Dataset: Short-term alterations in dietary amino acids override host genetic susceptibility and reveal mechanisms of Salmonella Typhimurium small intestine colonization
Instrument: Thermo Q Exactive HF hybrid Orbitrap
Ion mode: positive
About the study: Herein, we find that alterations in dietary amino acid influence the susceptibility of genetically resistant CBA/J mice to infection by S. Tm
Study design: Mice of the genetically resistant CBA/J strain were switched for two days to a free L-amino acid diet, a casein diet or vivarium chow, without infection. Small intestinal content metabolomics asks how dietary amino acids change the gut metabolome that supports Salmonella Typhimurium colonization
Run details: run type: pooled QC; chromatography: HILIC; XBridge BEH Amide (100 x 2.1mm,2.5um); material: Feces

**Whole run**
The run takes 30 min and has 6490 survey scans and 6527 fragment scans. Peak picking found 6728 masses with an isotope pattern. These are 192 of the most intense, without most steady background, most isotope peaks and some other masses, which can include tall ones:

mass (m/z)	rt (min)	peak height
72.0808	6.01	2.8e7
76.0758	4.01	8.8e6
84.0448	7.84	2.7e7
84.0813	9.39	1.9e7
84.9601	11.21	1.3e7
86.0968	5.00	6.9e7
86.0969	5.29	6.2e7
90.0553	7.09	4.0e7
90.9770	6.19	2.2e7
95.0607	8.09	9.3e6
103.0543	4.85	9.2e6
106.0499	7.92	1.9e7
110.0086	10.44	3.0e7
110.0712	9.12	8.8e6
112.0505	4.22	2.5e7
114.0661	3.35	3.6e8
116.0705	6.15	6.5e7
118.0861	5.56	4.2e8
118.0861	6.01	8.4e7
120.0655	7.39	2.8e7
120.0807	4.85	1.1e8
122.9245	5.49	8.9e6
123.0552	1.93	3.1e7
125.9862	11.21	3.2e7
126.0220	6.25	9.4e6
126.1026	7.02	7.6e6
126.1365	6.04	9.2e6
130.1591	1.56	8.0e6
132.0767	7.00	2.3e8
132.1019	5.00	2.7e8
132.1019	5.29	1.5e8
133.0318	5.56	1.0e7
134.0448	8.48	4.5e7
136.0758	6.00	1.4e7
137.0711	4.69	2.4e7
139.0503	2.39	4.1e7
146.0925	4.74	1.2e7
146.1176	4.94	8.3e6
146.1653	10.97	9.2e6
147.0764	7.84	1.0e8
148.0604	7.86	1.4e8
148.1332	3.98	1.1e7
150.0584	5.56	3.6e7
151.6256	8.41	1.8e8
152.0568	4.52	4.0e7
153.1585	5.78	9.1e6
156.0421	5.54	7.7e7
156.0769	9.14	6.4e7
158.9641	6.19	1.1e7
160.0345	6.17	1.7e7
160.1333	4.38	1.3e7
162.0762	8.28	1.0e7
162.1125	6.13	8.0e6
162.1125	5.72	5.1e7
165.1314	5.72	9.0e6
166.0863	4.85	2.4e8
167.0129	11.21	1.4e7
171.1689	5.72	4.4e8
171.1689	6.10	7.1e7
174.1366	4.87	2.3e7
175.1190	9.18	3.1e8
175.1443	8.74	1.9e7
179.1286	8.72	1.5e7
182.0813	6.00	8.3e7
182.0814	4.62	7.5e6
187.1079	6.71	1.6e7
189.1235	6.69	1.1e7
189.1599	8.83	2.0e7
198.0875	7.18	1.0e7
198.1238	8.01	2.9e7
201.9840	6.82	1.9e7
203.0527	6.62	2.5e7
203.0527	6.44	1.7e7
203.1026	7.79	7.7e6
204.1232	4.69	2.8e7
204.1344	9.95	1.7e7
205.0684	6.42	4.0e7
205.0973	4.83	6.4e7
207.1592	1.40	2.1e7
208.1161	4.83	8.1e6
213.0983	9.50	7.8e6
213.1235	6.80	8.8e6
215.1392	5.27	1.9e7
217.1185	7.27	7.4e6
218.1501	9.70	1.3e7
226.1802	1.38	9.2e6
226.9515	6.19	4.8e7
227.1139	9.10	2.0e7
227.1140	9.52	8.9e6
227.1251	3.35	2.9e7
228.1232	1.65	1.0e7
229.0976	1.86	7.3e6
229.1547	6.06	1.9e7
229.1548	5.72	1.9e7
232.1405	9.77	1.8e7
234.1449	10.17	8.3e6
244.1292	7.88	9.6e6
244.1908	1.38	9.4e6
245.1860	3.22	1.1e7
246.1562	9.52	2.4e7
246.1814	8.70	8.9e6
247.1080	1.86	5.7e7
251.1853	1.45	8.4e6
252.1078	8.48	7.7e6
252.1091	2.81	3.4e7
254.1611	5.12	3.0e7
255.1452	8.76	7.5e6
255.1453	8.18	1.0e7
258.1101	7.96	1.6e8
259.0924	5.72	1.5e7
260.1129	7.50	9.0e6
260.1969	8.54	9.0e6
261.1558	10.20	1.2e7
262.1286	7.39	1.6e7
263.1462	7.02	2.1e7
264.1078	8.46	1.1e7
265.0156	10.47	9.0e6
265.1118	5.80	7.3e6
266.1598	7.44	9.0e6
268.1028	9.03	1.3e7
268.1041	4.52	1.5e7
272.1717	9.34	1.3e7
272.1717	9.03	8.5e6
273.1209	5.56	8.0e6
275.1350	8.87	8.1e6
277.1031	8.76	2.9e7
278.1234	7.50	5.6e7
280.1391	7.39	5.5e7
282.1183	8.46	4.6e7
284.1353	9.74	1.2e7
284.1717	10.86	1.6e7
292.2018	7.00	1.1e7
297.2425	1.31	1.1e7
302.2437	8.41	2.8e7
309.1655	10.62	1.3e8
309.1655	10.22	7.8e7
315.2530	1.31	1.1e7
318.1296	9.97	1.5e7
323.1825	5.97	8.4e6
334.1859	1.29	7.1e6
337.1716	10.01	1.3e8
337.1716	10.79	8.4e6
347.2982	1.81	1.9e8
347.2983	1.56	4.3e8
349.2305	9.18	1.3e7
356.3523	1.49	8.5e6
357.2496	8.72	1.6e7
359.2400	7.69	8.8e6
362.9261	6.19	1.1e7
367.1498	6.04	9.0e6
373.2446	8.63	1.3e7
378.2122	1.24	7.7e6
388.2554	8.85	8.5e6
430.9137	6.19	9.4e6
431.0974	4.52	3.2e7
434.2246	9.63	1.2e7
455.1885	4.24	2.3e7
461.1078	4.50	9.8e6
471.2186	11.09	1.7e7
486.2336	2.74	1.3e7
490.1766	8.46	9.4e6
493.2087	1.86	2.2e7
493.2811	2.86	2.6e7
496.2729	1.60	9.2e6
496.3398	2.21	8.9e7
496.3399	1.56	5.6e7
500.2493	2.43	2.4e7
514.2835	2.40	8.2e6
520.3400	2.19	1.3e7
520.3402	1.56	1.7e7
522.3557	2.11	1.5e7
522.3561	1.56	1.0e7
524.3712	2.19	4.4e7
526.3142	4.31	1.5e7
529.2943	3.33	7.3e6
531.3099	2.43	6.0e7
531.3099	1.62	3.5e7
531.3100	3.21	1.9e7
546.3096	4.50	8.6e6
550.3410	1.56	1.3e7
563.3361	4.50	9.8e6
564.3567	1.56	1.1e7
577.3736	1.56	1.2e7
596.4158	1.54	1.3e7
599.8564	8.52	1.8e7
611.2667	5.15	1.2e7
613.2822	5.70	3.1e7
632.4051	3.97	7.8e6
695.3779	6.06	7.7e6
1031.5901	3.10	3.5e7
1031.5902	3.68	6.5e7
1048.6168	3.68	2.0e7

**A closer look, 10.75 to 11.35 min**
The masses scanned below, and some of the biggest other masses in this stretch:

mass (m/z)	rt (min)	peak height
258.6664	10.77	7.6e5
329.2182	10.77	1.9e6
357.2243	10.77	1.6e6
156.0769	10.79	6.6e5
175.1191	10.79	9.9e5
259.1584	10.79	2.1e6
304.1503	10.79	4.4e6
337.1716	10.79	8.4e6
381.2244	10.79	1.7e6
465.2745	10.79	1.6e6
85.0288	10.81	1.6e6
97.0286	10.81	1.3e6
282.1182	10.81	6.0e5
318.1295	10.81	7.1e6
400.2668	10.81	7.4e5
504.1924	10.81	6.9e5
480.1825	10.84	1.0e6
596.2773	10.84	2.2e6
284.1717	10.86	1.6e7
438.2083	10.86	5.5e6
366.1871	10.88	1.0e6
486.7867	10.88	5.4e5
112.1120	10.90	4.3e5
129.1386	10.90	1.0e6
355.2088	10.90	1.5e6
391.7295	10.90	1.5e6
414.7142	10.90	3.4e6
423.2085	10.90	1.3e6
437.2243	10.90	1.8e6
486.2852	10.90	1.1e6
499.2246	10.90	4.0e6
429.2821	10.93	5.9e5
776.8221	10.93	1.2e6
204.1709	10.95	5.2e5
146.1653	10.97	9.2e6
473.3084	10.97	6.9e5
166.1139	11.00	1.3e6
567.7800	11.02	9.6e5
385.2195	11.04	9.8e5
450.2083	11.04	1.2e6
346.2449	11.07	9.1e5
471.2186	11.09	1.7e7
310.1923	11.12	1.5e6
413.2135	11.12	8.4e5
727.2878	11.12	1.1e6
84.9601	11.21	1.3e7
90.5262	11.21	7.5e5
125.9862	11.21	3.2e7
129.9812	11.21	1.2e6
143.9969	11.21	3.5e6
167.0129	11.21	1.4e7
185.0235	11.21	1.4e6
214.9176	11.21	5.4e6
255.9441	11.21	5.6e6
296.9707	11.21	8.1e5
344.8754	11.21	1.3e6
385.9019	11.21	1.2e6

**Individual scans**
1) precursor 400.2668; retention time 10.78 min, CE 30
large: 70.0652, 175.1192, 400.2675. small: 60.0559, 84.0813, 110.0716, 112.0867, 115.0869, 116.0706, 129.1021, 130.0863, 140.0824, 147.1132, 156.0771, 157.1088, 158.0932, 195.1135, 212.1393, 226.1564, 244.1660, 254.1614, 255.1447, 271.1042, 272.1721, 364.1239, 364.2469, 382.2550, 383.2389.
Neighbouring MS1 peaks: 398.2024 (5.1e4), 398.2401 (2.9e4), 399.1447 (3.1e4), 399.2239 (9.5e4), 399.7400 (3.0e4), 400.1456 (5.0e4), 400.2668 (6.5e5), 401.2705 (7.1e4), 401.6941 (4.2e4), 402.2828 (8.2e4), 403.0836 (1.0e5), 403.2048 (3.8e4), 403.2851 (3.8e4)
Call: Likely formula C17H33N7O4 ([M+H]+, ion C17H34N7O4+). Confidence 0.99.
Peaks:
  400.2675 precursor
  364.2469 C17H30N7O2+ loss of 2 H2O
  272.1721 C11H22N5O3+ loss of C6H12N2O
  255.1447 C11H19N4O3+ loss of C6H15N3O
  254.1614 C11H20N5O2+ loss of C6H14N2O2
  244.1660 C11H22N3O3+ loss of C6H12N4O
  212.1393 C10H18N3O2+ loss of C7H16N4O2
  195.1135 C10H15N2O2+
  175.1192 C6H15N4O2+
  158.0932 C6H12N3O2+
  157.1088 C6H13N4O+
  156.0771 C6H10N3O2+
  147.1132 C6H15N2O2+
  140.0824 C6H10N3O+
  130.0863 C6H12NO2+
  129.1021 C6H13N2O+
  116.0706 C5H10NO2+
  115.0869 C5H11N2O+
  112.0867 C5H10N3+
  110.0716 C5H8N3+
  84.0813 C5H10N+
  70.0652 C4H8N+
Structure candidates for C17H33N7O4 [M+H]+, most likely first:
  arginylprolyllysine, NCCCCC(NC(=O)C1CCCN1C(=O)C(N)CCCN=C(N)N)C(=O)O, p=0.46
  not listed, p=0.54

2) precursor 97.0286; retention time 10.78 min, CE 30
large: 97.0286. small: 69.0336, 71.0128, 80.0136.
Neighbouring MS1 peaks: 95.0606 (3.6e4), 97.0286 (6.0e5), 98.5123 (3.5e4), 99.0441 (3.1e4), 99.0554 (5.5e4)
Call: Ion formula probably C5H5O2+. Possibly formed in the source. Confidence 0.73.
Peaks:
  97.0286 precursor
  71.0128 C3H3O2+ loss of C2H2
  69.0336 C4H5O+ loss of CO

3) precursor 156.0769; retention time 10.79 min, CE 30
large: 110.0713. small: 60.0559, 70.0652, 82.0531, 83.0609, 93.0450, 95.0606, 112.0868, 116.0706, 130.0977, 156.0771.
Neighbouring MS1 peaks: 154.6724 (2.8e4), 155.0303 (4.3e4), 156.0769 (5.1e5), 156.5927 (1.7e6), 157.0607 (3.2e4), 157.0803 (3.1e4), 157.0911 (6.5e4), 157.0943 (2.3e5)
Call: Neutral formula C6H9N3O2 ([M+H]+); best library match histidine, SMILES NC(Cc1cnc[nH]1)C(=O)O.
Peaks:
  156.0771 precursor
  112.0868 C5H10N3+ loss of CO2
  110.0713 C5H8N3+ histidine immonium
  95.0606 C5H7N2+ loss of CH3NO2
  83.0609 C4H7N2+ from *Cc1cnc[nH]1
  70.0652 C4H8N+ loss of C2H2N2O2

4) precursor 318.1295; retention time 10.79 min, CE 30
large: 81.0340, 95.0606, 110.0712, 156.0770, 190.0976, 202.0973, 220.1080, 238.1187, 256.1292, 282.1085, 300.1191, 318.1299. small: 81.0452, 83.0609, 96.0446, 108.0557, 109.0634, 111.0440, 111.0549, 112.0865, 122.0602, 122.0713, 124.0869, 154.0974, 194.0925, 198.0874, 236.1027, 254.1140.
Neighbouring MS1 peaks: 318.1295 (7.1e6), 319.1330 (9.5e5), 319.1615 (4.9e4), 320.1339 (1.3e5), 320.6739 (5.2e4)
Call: Likely formula C12H19N3O7 ([M+H]+, ion C12H20N3O7+). Confidence 0.99.
Peaks:
  318.1299 precursor
  300.1191 C12H18N3O6+ loss of H2O
  282.1085 C12H16N3O5+ loss of 2 H2O
  256.1292 C11H18N3O4+ loss of CH2O3
  238.1187 C11H16N3O3+ loss of CH4O4
  220.1080 C11H14N3O2+
  202.0973 C11H12N3O+
  194.0925 C9H12N3O2+ loss of C3H8O5
  190.0976 C10H12N3O+
  156.0770 C6H10N3O2+ loss of C6H10O5
  154.0974 C7H12N3O+ loss of C5H8O6
  124.0869 C6H10N3+ loss of C6H10O7
  122.0713 C6H8N3+ loss of C6H12O7
  112.0865 C5H10N3+
  111.0440 C6H7O2+
  110.0712 C5H8N3+
  108.0557 C5H6N3+
  96.0446 C5H6NO+
  95.0606 C5H7N2+
  83.0609 C4H7N2+
  81.0452 C4H5N2+
  81.0340 C5H5O+
Structure candidates for C12H19N3O7 [M+H]+, most likely first:
  <small>D</small>-Fructose-<small>L</small>-histidine, O=C(O)C(Cc1cnc[nH]1)NCC(=O)C(O)C(O)C(O)CO, p=0.20
  N-(1-Deoxy-1-fructosyl)histidine, O=C(O)C(Cc1c[nH]cn1)NCC1(O)OC(CO)C(O)C1O, p=0.12
  O=C(O)C(Cc1cnc[nH]1)NCC1(O)OCC(O)C(O)C1O, p=0.05
  not listed, p=0.63

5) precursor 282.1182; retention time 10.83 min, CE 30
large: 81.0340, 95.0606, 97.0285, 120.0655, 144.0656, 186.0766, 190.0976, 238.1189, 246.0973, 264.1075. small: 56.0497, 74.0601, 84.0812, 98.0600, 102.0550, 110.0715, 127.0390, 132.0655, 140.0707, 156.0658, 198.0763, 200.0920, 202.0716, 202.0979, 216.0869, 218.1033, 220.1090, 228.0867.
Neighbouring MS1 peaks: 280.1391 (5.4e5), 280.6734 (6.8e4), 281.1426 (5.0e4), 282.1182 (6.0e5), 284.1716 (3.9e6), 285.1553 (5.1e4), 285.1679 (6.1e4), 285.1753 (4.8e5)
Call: Likely formula C10H19NO8 ([M+H]+, ion C10H20NO8+). Confidence 0.97.
Peaks:
  264.1075 C10H18NO7+ loss of H2O
  246.0973 C10H16NO6+ loss of 2 H2O
  228.0867 C10H14NO5+ loss of 3 H2O
  218.1033 C9H16NO5+ loss of CH2O2 + H2O
  216.0869 C9H14NO5+
  202.0716 C8H12NO5+
  200.0920 C9H14NO4+
  198.0763 C9H12NO4+
  186.0766 C8H12NO4+
  156.0658 C7H10NO3+
  144.0656 C6H10NO3+ loss of C4H10O5
  140.0707 C7H10NO2+
  132.0655 C5H10NO3+ loss of C5H10O5
  127.0390 C6H7O3+
  120.0655 C4H10NO3+ loss of C6H10O5
  102.0550 C4H8NO2+ loss of C6H12O6
  98.0600 C5H8NO+ loss of C5H12O7
  97.0285 C5H5O2+
  84.0812 C5H10N+ loss of C5H10O8
  81.0340 C5H5O+
  74.0601 C3H8NO+
  56.0497 C3H6N+
Structure candidates for C10H19NO8 [M+H]+, most likely first:
  CC(O)C(NCC1(O)OCC(O)C(O)C1O)C(=O)O, p=0.13
  CC(O)C(NC(C=O)C(O)C(O)C(O)CO)C(=O)O (in silico), p=0.09
  CC(O)C(N)C(=O)OC(C=O)C(O)C(O)C(O)CO, p=0.07
  CC(OCC1OC(O)C(O)C(O)C1O)C(N)C(=O)O, p=0.05
  not listed, p=0.66

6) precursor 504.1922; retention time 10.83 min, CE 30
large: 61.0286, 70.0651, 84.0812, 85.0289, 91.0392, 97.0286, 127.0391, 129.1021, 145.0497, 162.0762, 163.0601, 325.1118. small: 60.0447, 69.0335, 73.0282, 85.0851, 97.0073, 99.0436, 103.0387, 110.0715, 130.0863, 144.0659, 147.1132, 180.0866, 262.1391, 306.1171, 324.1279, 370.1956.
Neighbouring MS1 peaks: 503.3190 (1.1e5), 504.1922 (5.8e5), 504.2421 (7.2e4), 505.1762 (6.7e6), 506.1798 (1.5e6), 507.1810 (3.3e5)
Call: Ion formula probably C18H34NO15+. Confidence 0.79.
Peaks:
  180.0866 C6H14NO5+
  163.0601 C6H11O5+
  162.0762 C6H12NO4+
  145.0497 C6H9O4+
  127.0391 C6H7O3+
  103.0387 C4H7O3+
  99.0436 C5H7O2+
  97.0286 C5H5O2+
  91.0392 C3H7O3+
  85.0289 C4H5O2+
  73.0282 C3H5O2+
  69.0335 C4H5O+
  61.0286 C2H5O2+

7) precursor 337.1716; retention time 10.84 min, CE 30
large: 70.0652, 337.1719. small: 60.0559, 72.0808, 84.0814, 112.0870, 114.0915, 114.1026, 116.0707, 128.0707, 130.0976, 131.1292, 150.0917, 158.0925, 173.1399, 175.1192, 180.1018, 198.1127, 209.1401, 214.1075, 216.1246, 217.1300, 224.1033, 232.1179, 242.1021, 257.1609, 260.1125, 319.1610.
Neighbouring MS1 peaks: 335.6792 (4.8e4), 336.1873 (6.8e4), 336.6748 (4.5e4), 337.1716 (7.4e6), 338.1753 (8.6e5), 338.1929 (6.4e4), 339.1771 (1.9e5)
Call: Likely formula C12H24N4O7 ([M+H]+, ion C12H25N4O7+). Confidence 1.00.
Peaks:
  337.1719 precursor
  319.1610 C12H23N4O6+ loss of H2O
  260.1125 C11H18NO6+ loss of CH7N3O
  257.1609 C11H21N4O3+ loss of CH4O4
  242.1021 C11H16NO5+
  232.1179 C10H18NO5+ loss of C2H7N3O2
  217.1300 C8H17N4O3+ loss of C4H8O4
  214.1075 C10H16NO4+ loss of C2H9N3O3
  198.1127 C10H16NO3+ loss of C2H9N3O4
  175.1192 C6H15N4O2+ loss of C6H10O5
  173.1399 C7H17N4O+ loss of C5H8O6
  158.0925 C6H12N3O2+ loss of C6H13NO5
  150.0917 C9H12NO+
  131.1292 C5H15N4+
  130.0976 C5H12N3O+
  128.0707 C6H10NO2+
  116.0707 C5H10NO2+
  114.1026 C5H12N3+
  112.0870 C5H10N3+
  84.0814 C5H10N+
  72.0808 C4H10N+
  70.0652 C4H8N+
Structure candidates for C12H24N4O7 [M+H]+, most likely first:
  N2-Fructopyranosylarginine, N=C(N)NCCCC(NCC1(O)OCC(O)C(O)C1O)C(=O)O, p=0.22
  NC(N)=NCCCC(NCC(=O)C(O)C(O)C(O)CO)C(=O)O, p=0.09
  NC(N)=NCCCC(NC1C(O)OC(CO)C(O)C1O)C(=O)O, p=0.05
  not listed, p=0.64

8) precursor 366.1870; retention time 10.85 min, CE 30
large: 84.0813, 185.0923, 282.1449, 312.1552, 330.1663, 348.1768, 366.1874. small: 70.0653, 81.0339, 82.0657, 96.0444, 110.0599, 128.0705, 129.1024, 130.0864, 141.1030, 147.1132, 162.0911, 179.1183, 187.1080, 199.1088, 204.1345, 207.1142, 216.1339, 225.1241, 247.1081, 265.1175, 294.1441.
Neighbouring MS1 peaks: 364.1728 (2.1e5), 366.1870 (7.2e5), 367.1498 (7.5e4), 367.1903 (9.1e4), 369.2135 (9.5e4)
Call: Likely formula C14H27N3O8 ([M+H]+, ion C14H28N3O8+). Confidence 0.99.
Peaks:
  366.1874 precursor
  348.1768 C14H26N3O7+ loss of H2O
  330.1663 C14H24N3O6+ loss of 2 H2O
  312.1552 C14H22N3O5+ loss of 3 H2O
  294.1441 C14H20N3O4+
  282.1449 C13H20N3O4+
  225.1241 C11H17N2O3+
  204.1345 C8H18N3O3+ loss of C6H10O5
  187.1080 C8H15N2O3+ loss of C6H13NO5
  185.0923 C8H13N2O3+ loss of C6H15NO5
  179.1183 C10H15N2O+
  130.0864 C6H12NO2+
  129.1024 C6H13N2O+
  128.0705 C6H10NO2+
  110.0599 C6H8NO+
  84.0813 C5H10N+
  82.0657 C5H8N+
  81.0339 C5H5O+
  70.0653 C4H8N+
Structure candidates for C14H27N3O8 [M+H]+, most likely first:
  NC(CCCCNCC(=O)C(O)C(O)C(O)CO)C(=O)NCC(=O)O (in silico), p=0.10
  NCC(=O)NC(CCCCNCC(=O)C(O)C(O)C(O)CO)C(=O)O (in silico), p=0.04
  not listed, p=0.86

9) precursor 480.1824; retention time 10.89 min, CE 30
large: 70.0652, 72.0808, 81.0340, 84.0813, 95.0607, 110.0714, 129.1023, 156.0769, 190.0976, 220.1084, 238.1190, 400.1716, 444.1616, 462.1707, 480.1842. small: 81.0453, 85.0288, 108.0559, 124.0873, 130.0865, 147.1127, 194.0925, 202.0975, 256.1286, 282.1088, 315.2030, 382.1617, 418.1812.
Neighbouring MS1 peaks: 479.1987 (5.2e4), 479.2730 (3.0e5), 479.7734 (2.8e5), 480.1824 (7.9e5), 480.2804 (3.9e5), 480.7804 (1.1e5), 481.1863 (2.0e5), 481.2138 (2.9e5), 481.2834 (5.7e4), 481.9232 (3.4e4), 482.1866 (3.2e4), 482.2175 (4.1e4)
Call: Likely formula C18H29N3O12 ([M+H]+, ion C18H30N3O12+). Confidence 0.99.
Peaks:
  480.1842 precursor
  444.1616 C18H26N3O10+ loss of 2 H2O
  418.1812 C17H28N3O9+ loss of CH2O3
  400.1716 C17H26N3O8+ loss of CH4O4
  382.1617 C17H24N3O7+
  282.1088 C12H16N3O5+ loss of C6H14O7
  256.1286 C11H18N3O4+
  238.1190 C11H16N3O3+
  220.1084 C11H14N3O2+
  202.0975 C11H12N3O+
  194.0925 C9H12N3O2+
  190.0976 C10H12N3O+
  156.0769 C6H10N3O2+
  147.1127 C6H15N2O2+
  130.0865 C6H12NO2+
  129.1023 C6H13N2O+
  124.0873 C6H10N3+
  110.0714 C5H8N3+
  108.0559 C5H6N3+
  95.0607 C5H7N2+
  85.0288 C4H5O2+
  84.0813 C5H10N+
  81.0453 C4H5N2+
  81.0340 C5H5O+
  72.0808 C4H10N+
  70.0652 C4H8N+

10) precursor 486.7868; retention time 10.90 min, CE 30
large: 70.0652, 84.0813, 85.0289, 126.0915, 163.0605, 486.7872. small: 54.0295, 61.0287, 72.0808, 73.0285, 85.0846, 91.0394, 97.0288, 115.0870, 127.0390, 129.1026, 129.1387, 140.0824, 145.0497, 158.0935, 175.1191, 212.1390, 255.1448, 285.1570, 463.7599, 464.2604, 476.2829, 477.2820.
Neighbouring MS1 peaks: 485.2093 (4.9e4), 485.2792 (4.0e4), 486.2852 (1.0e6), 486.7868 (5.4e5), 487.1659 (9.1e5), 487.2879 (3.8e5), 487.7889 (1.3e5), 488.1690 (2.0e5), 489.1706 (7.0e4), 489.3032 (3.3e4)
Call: Small ions: 163.0605 C6H11O5+, 145.0497 C6H9O4+, 127.0390 C6H7O3+, 126.0915 C7H12NO+, 97.0288 C5H5O2+, 91.0394 C3H7O3+, 85.0289 C4H5O2+, 84.0813 C5H10N+, 70.0652 C4H8N+, 61.0287 C2H5O2+. Commonly read as 163.0605 (hexose oxonium), 84.0813 (lysine or pipecolate immonium), 70.0652 (proline immonium), though other structures fit. The spectrum may be mixed.

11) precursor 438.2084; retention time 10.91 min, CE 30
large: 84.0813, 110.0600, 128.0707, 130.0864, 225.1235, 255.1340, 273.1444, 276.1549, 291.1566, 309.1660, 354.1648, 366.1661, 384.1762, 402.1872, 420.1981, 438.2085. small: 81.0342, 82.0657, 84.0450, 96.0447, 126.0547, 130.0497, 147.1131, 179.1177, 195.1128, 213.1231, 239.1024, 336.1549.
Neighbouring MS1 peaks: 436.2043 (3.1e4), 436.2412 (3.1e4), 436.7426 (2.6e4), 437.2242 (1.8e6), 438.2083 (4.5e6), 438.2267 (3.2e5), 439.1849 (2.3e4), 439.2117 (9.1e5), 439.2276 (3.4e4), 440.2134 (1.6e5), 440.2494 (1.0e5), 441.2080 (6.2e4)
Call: Likely formula C17H31N3O10 ([M+H]+, ion C17H32N3O10+). Confidence 0.99. Class: Carboxylic acids and derivatives.
Peaks:
  438.2085 precursor
  420.1981 C17H30N3O9+ loss of H2O
  402.1872 C17H28N3O8+ loss of 2 H2O
  384.1762 C17H26N3O7+ loss of 3 H2O
  366.1661 C17H24N3O6+
  336.1549 C16H22N3O5+
  309.1660 C12H25N2O7+ loss of C5H7NO3
  276.1549 C11H22N3O5+ loss of C6H10O5
  273.1444 C12H21N2O5+ loss of C5H11NO5
  255.1340 C12H19N2O4+ loss of C5H13NO6
  239.1024 C11H15N2O4+
  225.1235 C11H17N2O3+
  213.1231 C10H17N2O3+
  195.1128 C10H15N2O2+
  179.1177 C10H15N2O+
  147.1131 C6H15N2O2+
  130.0864 C6H12NO2+
  130.0497 C5H8NO3+
  128.0707 C6H10NO2+
  126.0547 C6H8NO2+
  110.0600 C6H8NO+
  96.0447 C5H6NO+
  84.0813 C5H10N+
  84.0450 C4H6NO+
  82.0657 C5H8N+
  81.0342 C5H5O+

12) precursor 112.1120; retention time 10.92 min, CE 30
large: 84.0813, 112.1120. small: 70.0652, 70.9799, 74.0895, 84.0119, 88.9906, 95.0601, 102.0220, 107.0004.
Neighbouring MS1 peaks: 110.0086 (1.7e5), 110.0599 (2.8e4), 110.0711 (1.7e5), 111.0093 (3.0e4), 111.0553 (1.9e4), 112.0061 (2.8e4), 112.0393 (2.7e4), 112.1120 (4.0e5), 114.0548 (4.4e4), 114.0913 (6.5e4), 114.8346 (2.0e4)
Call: The ion is C7H14N+. Possibly formed in the source. Confidence 1.00.
Peaks:
  112.1120 precursor
  84.0813 C5H10N+ loss of C2H4
  70.0652 C4H8N+ loss of C3H6

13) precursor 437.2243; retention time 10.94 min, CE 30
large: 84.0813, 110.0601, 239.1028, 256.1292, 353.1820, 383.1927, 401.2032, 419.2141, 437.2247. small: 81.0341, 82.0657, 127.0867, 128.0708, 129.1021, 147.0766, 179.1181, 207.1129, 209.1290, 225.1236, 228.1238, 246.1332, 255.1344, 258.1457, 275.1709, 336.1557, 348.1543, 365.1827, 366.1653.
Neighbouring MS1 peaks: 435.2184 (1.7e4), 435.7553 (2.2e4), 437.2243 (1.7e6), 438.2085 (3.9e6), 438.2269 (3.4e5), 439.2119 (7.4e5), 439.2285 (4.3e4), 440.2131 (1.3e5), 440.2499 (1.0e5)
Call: Likely formula C17H32N4O9 ([M+H]+, ion C17H33N4O9+). Confidence 0.98. Class: Carboxylic acids and derivatives.
Peaks:
  437.2247 precursor
  419.2141 C17H31N4O8+ loss of H2O
  401.2032 C17H29N4O7+ loss of 2 H2O
  383.1927 C17H27N4O6+ loss of 3 H2O
  366.1653 C17H24N3O6+
  365.1827 C17H25N4O5+
  353.1820 C16H25N4O5+
  336.1557 C16H22N3O5+
  275.1709 C11H23N4O4+ loss of C6H10O5
  258.1457 C11H20N3O4+ loss of C6H13NO5
  256.1292 C11H18N3O4+ loss of C6H15NO5
  255.1344 C12H19N2O4+ loss of C5H14N2O5
  246.1332 C11H20NO5+ loss of C6H13N3O4
  239.1028 C11H15N2O4+
  228.1238 C11H18NO4+
  225.1236 C11H17N2O3+
  209.1290 C11H17N2O2+
  207.1129 C11H15N2O2+
  179.1181 C10H15N2O+
  147.0766 C5H11N2O3+
  129.1021 C6H13N2O+
  128.0708 C6H10NO2+
  127.0867 C6H11N2O+
  110.0601 C6H8NO+
  84.0813 C5H10N+
  82.0657 C5H8N+
  81.0341 C5H5O+

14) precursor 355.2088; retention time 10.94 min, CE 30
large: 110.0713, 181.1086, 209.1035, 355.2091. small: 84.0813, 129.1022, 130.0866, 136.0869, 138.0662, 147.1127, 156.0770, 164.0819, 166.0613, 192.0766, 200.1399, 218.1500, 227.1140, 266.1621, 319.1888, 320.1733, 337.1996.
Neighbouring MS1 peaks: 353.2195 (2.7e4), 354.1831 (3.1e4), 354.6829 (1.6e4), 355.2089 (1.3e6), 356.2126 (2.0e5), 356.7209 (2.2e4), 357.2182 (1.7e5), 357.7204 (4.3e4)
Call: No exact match. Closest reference: glycyl-l-histidyl-l-lysine, NCCCCC(NC(=O)C(Cc1c[nH]cn1)NC(=O)CN)C(=O)O ([M+H]+ 341.1932), shifted by +14.0157 (+CH2). So [M+H]+ of C15H26N6O4. Likely change: one more CH2 (methylated form or homolog). Treat the relationship as a lead only.
Peaks:
  355.2091 precursor
  337.1996 C15H25N6O3+ loss of H2O
  266.1621 C12H20N5O2+ loss of C3H7NO2
  227.1140 C9H15N4O3+ loss of C6H12N2O
  209.1035 C9H13N4O2+ loss of C6H14N2O2
  192.0766 C9H10N3O2+ loss of C6H17N3O2
  181.1086 C8H13N4O+ loss of C7H14N2O3
  166.0613 C7H8N3O2+ loss of C8H19N3O2
  164.0819 C8H10N3O+ loss of C7H17N3O3
  156.0770 C6H10N3O2+ loss of C9H17N3O2
  147.1127 C6H15N2O2+
  138.0662 C6H8N3O+
  136.0869 C7H10N3+
  130.0866 C6H12NO2+
  129.1022 C6H13N2O+
  110.0713 C5H8N3+
  84.0813 C5H10N+

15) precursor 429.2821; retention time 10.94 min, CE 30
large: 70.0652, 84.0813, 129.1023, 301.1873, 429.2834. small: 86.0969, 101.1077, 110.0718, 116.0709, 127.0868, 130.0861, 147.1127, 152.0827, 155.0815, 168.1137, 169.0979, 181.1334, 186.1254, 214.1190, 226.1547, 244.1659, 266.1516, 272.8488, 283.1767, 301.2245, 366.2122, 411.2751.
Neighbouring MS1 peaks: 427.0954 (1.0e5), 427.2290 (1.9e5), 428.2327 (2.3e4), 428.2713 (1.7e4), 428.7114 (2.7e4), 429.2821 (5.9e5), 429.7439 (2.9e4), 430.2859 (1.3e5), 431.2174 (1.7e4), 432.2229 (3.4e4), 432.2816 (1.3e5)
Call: Likely formula C19H36N6O5 ([M+H]+, ion C19H37N6O5+). Confidence 0.99.
Peaks:
  429.2834 precursor
  301.2245 C14H29N4O3+ loss of C5H8N2O2
  301.1873 C13H25N4O4+ loss of C6H12N2O
  283.1767 C13H23N4O3+ loss of C6H14N2O2
  244.1659 C11H22N3O3+ loss of C8H15N3O2
  226.1547 C11H20N3O2+
  181.1334 C10H17N2O+
  168.1137 C8H14N3O+
  155.0815 C7H11N2O2+
  147.1127 C6H15N2O2+
  130.0861 C6H12NO2+
  129.1023 C6H13N2O+
  127.0868 C6H11N2O+
  101.1077 C5H13N2+
  84.0813 C5H10N+
  70.0652 C4H8N+
Structure candidates for C19H36N6O5 [M+H]+, most likely first:
  NCCCCC(N)C(=O)NCC(=O)N1CCCC1C(=O)NC(CCCCN)C(=O)O (in silico), p=0.17
  not listed, p=0.83

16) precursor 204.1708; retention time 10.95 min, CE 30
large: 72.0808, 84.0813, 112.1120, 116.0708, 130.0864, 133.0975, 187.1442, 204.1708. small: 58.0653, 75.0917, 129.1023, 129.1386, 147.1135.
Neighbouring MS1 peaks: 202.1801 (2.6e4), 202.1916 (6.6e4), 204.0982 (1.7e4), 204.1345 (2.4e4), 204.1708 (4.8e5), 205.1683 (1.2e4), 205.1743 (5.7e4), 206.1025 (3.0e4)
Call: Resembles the [M+H]+ spectrum of 3-hydroxypropionyl spermidine (NCCCNCCCCNC(=O)CCO, m/z 218.1863); the precursor differs by -CH2. Ion C9H22N3O2+, neutral C9H21N3O2. Reads as one CH2 fewer (demethylated form or lower homolog). The formula is firmer than the structure.
Peaks:
  204.1708 precursor
  187.1442 C9H19N2O2+ loss of NH3
  147.1135 C6H15N2O2+ loss of C3H7N
  133.0975 C5H13N2O2+ loss of C4H9N
  130.0864 C6H12NO2+ loss of C3H10N2
  129.1386 C7H17N2+ loss of C2H5NO2
  116.0708 C5H10NO2+ loss of C4H12N2
  112.1120 C7H14N+ loss of C2H8N2O2
  84.0813 C5H10N+ loss of C4H12N2O2
  75.0917 C3H11N2+ loss of C6H11NO2
  72.0808 C4H10N+ loss of C5H12N2O2
  58.0653 C3H8N+ loss of C6H14N2O2

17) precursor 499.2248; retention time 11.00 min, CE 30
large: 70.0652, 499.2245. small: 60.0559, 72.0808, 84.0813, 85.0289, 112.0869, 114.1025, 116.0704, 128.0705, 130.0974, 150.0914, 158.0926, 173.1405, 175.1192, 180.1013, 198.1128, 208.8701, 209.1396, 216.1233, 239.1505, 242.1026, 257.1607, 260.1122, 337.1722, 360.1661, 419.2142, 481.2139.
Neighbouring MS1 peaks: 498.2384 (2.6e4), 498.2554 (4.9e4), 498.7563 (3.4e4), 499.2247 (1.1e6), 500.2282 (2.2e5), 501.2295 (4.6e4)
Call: Ion formula probably C18H35N4O12+. Confidence 0.53.
Peaks:
  499.2245 precursor
  481.2139 C18H33N4O11+ loss of H2O
  419.2142 C17H31N4O8+ loss of CH4O4
  360.1661 C16H26NO8+ loss of C2H9N3O4
  337.1722 C12H25N4O7+ loss of C6H10O5
  260.1122 C11H18NO6+
  257.1607 C11H21N4O3+
  242.1026 C11H16NO5+
  239.1505 C11H19N4O2+
  216.1233 C10H18NO4+
  209.1396 C10H17N4O+
  198.1128 C10H16NO3+
  180.1013 C10H14NO2+
  175.1192 C6H15N4O2+
  173.1405 C7H17N4O+
  158.0926 C6H12N3O2+
  150.0914 C9H12NO+
  130.0974 C5H12N3O+
  128.0705 C6H10NO2+
  116.0704 C5H10NO2+
  114.1025 C5H12N3+
  112.0869 C5H10N3+
  85.0289 C4H5O2+
  84.0813 C5H10N+
  72.0808 C4H10N+
  70.0652 C4H8N+
Structure candidates for C18H34N4O12 [M+H]+, most likely first:
  NC(N)=NCCCC(NCC1(O)OCC(O)C(OC2OC(CO)C(O)C(O)C2O)C1O)C(=O)O, p=0.17
  N2-Maltulosylarginine, N=C(N)NCCCC(NCC1(O)OCC(OC2OC(CO)C(O)C(O)C2O)C(O)C1O)C(=O)O, p=0.04
  not listed, p=0.79

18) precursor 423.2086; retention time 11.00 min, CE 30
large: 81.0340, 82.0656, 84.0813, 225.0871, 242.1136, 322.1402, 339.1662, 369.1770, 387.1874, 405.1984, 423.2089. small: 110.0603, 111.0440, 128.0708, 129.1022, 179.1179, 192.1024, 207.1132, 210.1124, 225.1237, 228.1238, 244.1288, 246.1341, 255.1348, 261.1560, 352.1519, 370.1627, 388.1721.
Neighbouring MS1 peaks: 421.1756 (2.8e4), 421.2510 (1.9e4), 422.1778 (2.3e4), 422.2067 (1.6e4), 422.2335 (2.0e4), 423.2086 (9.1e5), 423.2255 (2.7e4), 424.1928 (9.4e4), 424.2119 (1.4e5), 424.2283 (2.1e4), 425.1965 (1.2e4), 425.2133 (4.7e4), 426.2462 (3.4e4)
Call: Likely formula C16H30N4O9 ([M+H]+, ion C16H31N4O9+). Confidence 0.89.
Peaks:
  423.2089 precursor
  405.1984 C16H29N4O8+ loss of H2O
  388.1721 C16H26N3O8+ loss of H2O + NH3
  387.1874 C16H27N4O7+ loss of 2 H2O
  369.1770 C16H25N4O6+ loss of 3 H2O
  322.1402 C15H20N3O5+
  261.1560 C10H21N4O4+ loss of C6H10O5
  255.1348 C12H19N2O4+ loss of C4H12N2O5
  246.1341 C11H20NO5+ loss of C5H11N3O4
  244.1288 C10H18N3O4+ loss of C6H13NO5
  242.1136 C10H16N3O4+ loss of C6H15NO5
  228.1238 C11H18NO4+ loss of C5H13N3O5
  225.1237 C11H17N2O3+ loss of C5H14N2O6
  225.0871 C10H13N2O4+
  210.1124 C11H16NO3+
  207.1132 C11H15N2O2+
  192.1024 C11H14NO2+
  179.1179 C10H15N2O+
  129.1022 C6H13N2O+
  128.0708 C6H10NO2+
  111.0440 C6H7O2+
  110.0603 C6H8NO+
  84.0813 C5H10N+
  82.0656 C5H8N+
  81.0340 C5H5O+
Structure candidates for C16H30N4O9 [M+H]+, most likely first:
  NC(=O)CC(NC(=O)C(N)CCCCNCC(=O)C(O)C(O)C(O)CO)C(=O)O (in silico), p=0.17
  not listed, p=0.83

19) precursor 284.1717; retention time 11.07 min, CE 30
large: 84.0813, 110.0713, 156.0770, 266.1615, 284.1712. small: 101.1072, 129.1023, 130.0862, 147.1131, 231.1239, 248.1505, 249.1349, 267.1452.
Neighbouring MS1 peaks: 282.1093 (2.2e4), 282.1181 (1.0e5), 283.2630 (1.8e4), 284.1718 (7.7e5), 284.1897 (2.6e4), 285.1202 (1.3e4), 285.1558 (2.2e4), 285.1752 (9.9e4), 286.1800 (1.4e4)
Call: Tentatively Histidinyl-Lysine, NCCCCC(NC(=O)C(N)Cc1c[nH]cn1)C(=O)O or a related isomer (C12H21N5O3, [M+H]+). Confidence 0.54.
Peaks:
  284.1712 precursor
  266.1615 C12H20N5O2+ loss of H2O
  249.1349 C12H17N4O2+ loss of H2O + NH3
  248.1505 C12H18N5O+ loss of 2 H2O
  231.1239 C12H15N4O+ loss of 2 H2O + NH3
  156.0770 C6H10N3O2+ loss of C6H12N2O
  147.1131 C6H15N2O2+ loss of C6H7N3O
  129.1023 C6H13N2O+ loss of C6H9N3O2
  110.0713 C5H8N3+ loss of C7H14N2O3
  84.0813 C5H10N+

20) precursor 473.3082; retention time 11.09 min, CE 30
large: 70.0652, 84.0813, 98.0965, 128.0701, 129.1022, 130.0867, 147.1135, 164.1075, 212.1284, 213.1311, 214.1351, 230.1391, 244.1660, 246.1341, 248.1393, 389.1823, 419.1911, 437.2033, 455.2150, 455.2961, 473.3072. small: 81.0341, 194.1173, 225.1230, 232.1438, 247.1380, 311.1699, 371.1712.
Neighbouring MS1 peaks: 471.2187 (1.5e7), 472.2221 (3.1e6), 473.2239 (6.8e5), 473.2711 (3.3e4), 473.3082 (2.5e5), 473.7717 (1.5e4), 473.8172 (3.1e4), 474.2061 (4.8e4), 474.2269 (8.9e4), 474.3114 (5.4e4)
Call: Ion formula probably C21H41N6O6+. This spectrum alone may not be enough to confirm it. Confidence 0.58. The spectrum may be mixed.
Peaks:
  473.3072 precursor
  248.1393 C13H18N3O2+
  246.1341 C11H20NO5+
  244.1660 C11H22N3O3+
  232.1438 C13H18N3O+
  230.1391 C11H20NO4+
  225.1230 C11H17N2O3+
  214.1351 C15H18O+•
  212.1284 C11H18NO3+
  194.1173 C11H16NO2+
  164.1075 C10H14NO+
  147.1135 C6H15N2O2+
  130.0867 C6H12NO2+
  129.1022 C6H13N2O+
  128.0701 C6H10NO2+
  98.0965 C6H12N+
  84.0813 C5H10N+
  81.0341 C5H5O+
  70.0652 C4H8N+
Structure candidates for C21H40N6O6 [M+H]+, most likely first:
  CC(NC(=O)C(NC(=O)C(NC(=O)C(N)CCCCN)C(C)C)C(C)C)C(=O)NCC(=O)O, p=0.31
  not listed, p=0.69

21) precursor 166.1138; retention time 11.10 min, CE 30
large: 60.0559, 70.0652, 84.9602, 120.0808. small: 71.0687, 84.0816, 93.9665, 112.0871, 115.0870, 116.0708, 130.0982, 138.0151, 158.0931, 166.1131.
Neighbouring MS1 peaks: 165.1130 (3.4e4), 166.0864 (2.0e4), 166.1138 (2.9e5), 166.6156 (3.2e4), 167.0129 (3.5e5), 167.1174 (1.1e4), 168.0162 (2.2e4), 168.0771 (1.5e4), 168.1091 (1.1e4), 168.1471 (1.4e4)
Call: Unknown.

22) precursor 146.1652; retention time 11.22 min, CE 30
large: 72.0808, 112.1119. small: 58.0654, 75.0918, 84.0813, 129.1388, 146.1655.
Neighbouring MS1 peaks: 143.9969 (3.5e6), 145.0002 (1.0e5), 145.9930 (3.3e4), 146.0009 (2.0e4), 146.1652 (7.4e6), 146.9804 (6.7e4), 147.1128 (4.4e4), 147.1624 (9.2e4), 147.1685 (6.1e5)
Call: Putatively spermidine (C7H19N3, [M+H]+): NCCCCNCCCN.
Peaks:
  146.1655 precursor
  129.1388 C7H17N2+ loss of NH3
  75.0918 C3H11N2+ loss of C4H9N
  72.0808 C4H10N+ from *CCCCN
  58.0654 C3H8N+ loss of C4H12N2

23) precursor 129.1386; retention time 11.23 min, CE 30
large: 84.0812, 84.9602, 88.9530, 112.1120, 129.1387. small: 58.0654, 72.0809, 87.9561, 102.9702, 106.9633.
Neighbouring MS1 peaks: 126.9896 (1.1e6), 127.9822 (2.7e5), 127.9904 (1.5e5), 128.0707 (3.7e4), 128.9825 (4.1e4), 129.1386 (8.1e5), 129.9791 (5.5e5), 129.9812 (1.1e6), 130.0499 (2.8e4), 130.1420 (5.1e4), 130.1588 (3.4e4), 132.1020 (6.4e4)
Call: Appears at about the same time as scan 22, and the two masses fit one molecule, C7H19N3, as [M+H]+ there and [M+H-NH3]+ here. The ion is then C7H17N2+.

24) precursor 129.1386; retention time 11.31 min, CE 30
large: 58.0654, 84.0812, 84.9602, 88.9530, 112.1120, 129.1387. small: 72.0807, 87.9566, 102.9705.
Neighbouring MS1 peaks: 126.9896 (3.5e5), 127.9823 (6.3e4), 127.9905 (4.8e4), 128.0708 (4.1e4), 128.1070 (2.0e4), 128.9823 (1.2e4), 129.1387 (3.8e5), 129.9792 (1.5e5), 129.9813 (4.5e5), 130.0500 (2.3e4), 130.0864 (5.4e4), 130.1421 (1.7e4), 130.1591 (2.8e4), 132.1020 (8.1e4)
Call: Comes out with scan 22, and together they fit one molecule, C7H19N3, as [M+H]+ there and [M+H-NH3]+ here. The ion is then C7H17N2+.
Peaks:
  129.1387 precursor
  112.1120 C7H14N+ loss of NH3
  84.0812 C5H10N+ loss of C2H7N
  72.0807 C4H10N+ loss of C3H7N
  58.0654 C3H8N+ loss of C4H9N

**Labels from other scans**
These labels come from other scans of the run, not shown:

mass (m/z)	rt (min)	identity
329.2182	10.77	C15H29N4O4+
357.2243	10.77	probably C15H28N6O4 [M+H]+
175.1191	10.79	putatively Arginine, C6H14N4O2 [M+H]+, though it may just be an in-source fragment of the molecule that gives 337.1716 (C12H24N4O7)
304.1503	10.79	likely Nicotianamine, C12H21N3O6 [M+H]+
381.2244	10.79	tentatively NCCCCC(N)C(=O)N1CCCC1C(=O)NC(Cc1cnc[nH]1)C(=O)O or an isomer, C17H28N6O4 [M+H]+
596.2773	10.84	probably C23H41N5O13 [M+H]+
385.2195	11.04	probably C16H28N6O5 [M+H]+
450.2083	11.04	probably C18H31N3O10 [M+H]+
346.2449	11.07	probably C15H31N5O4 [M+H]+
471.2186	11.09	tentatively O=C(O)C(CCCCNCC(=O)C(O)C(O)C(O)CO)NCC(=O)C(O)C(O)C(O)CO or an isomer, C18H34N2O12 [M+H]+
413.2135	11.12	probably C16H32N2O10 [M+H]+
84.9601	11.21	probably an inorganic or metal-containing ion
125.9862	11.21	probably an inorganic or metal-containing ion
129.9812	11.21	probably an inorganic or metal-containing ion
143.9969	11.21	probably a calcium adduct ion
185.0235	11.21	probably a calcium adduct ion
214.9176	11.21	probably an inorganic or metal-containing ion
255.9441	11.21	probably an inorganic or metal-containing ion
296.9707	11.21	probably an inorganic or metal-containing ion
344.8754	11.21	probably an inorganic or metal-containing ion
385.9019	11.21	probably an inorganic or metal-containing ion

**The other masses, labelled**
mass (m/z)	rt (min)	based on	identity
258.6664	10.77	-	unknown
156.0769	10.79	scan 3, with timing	putatively histidine, C6H9N3O2 [M+H]+, though it may just be an in-source fragment of the molecule that gives 318.1295 (C12H19N3O7)
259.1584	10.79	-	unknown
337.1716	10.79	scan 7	probably C12H24N4O7 [M+H]+
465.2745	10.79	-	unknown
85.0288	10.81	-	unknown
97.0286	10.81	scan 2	tentatively C5H5O2+
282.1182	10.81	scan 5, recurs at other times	probably C10H19NO8 [M+H]+ (perhaps background, or a peak's tail)
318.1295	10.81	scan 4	probably C12H19N3O7 [M+H]+
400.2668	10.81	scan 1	probably C17H33N7O4 [M+H]+
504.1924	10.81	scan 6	tentatively C18H34NO15+
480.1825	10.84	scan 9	probably C18H29N3O12 [M+H]+
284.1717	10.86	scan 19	tentatively Histidinyl-Lysine or an isomer, C12H21N5O3 [M+H]+
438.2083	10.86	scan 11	probably C17H31N3O10 [M+H]+
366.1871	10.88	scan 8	probably C14H27N3O8 [M+H]+
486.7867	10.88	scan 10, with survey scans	probably an isotope peak of 486.2852
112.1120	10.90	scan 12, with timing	C7H14N+, probably an in-source fragment of the molecule that gives 204.1709 (C9H21N3O2)
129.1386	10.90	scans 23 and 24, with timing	probably [M+H-NH3]+ of the molecule that gives 146.1653 (putatively spermidine)
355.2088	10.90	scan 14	probably C15H26N6O4 [M+H]+
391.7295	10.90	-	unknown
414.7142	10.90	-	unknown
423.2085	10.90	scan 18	probably C16H30N4O9 [M+H]+
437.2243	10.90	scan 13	probably C17H32N4O9 [M+H]+
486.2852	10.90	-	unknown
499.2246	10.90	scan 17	tentatively C18H35N4O12+
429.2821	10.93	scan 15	probably C19H36N6O5 [M+H]+
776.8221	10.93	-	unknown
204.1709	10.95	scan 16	probably C9H21N3O2 [M+H]+
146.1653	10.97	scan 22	putatively spermidine, C7H19N3 [M+H]+
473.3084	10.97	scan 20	tentatively C21H41N6O6+ (the spectrum may be mixed)
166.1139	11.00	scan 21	unknown
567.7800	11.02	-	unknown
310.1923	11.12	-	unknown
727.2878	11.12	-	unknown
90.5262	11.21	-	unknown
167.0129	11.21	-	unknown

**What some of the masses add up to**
- At 10.95 min, 2 masses probably come from one molecule, C9H21N3O2: 204.1709 [M+H]+ and 112.1120 fragment.
- At 10.97 min, 2 masses probably come from one molecule, putatively spermidine (C7H19N3): 146.1653 [M+H]+ and 129.1386 [M+H-NH3]+.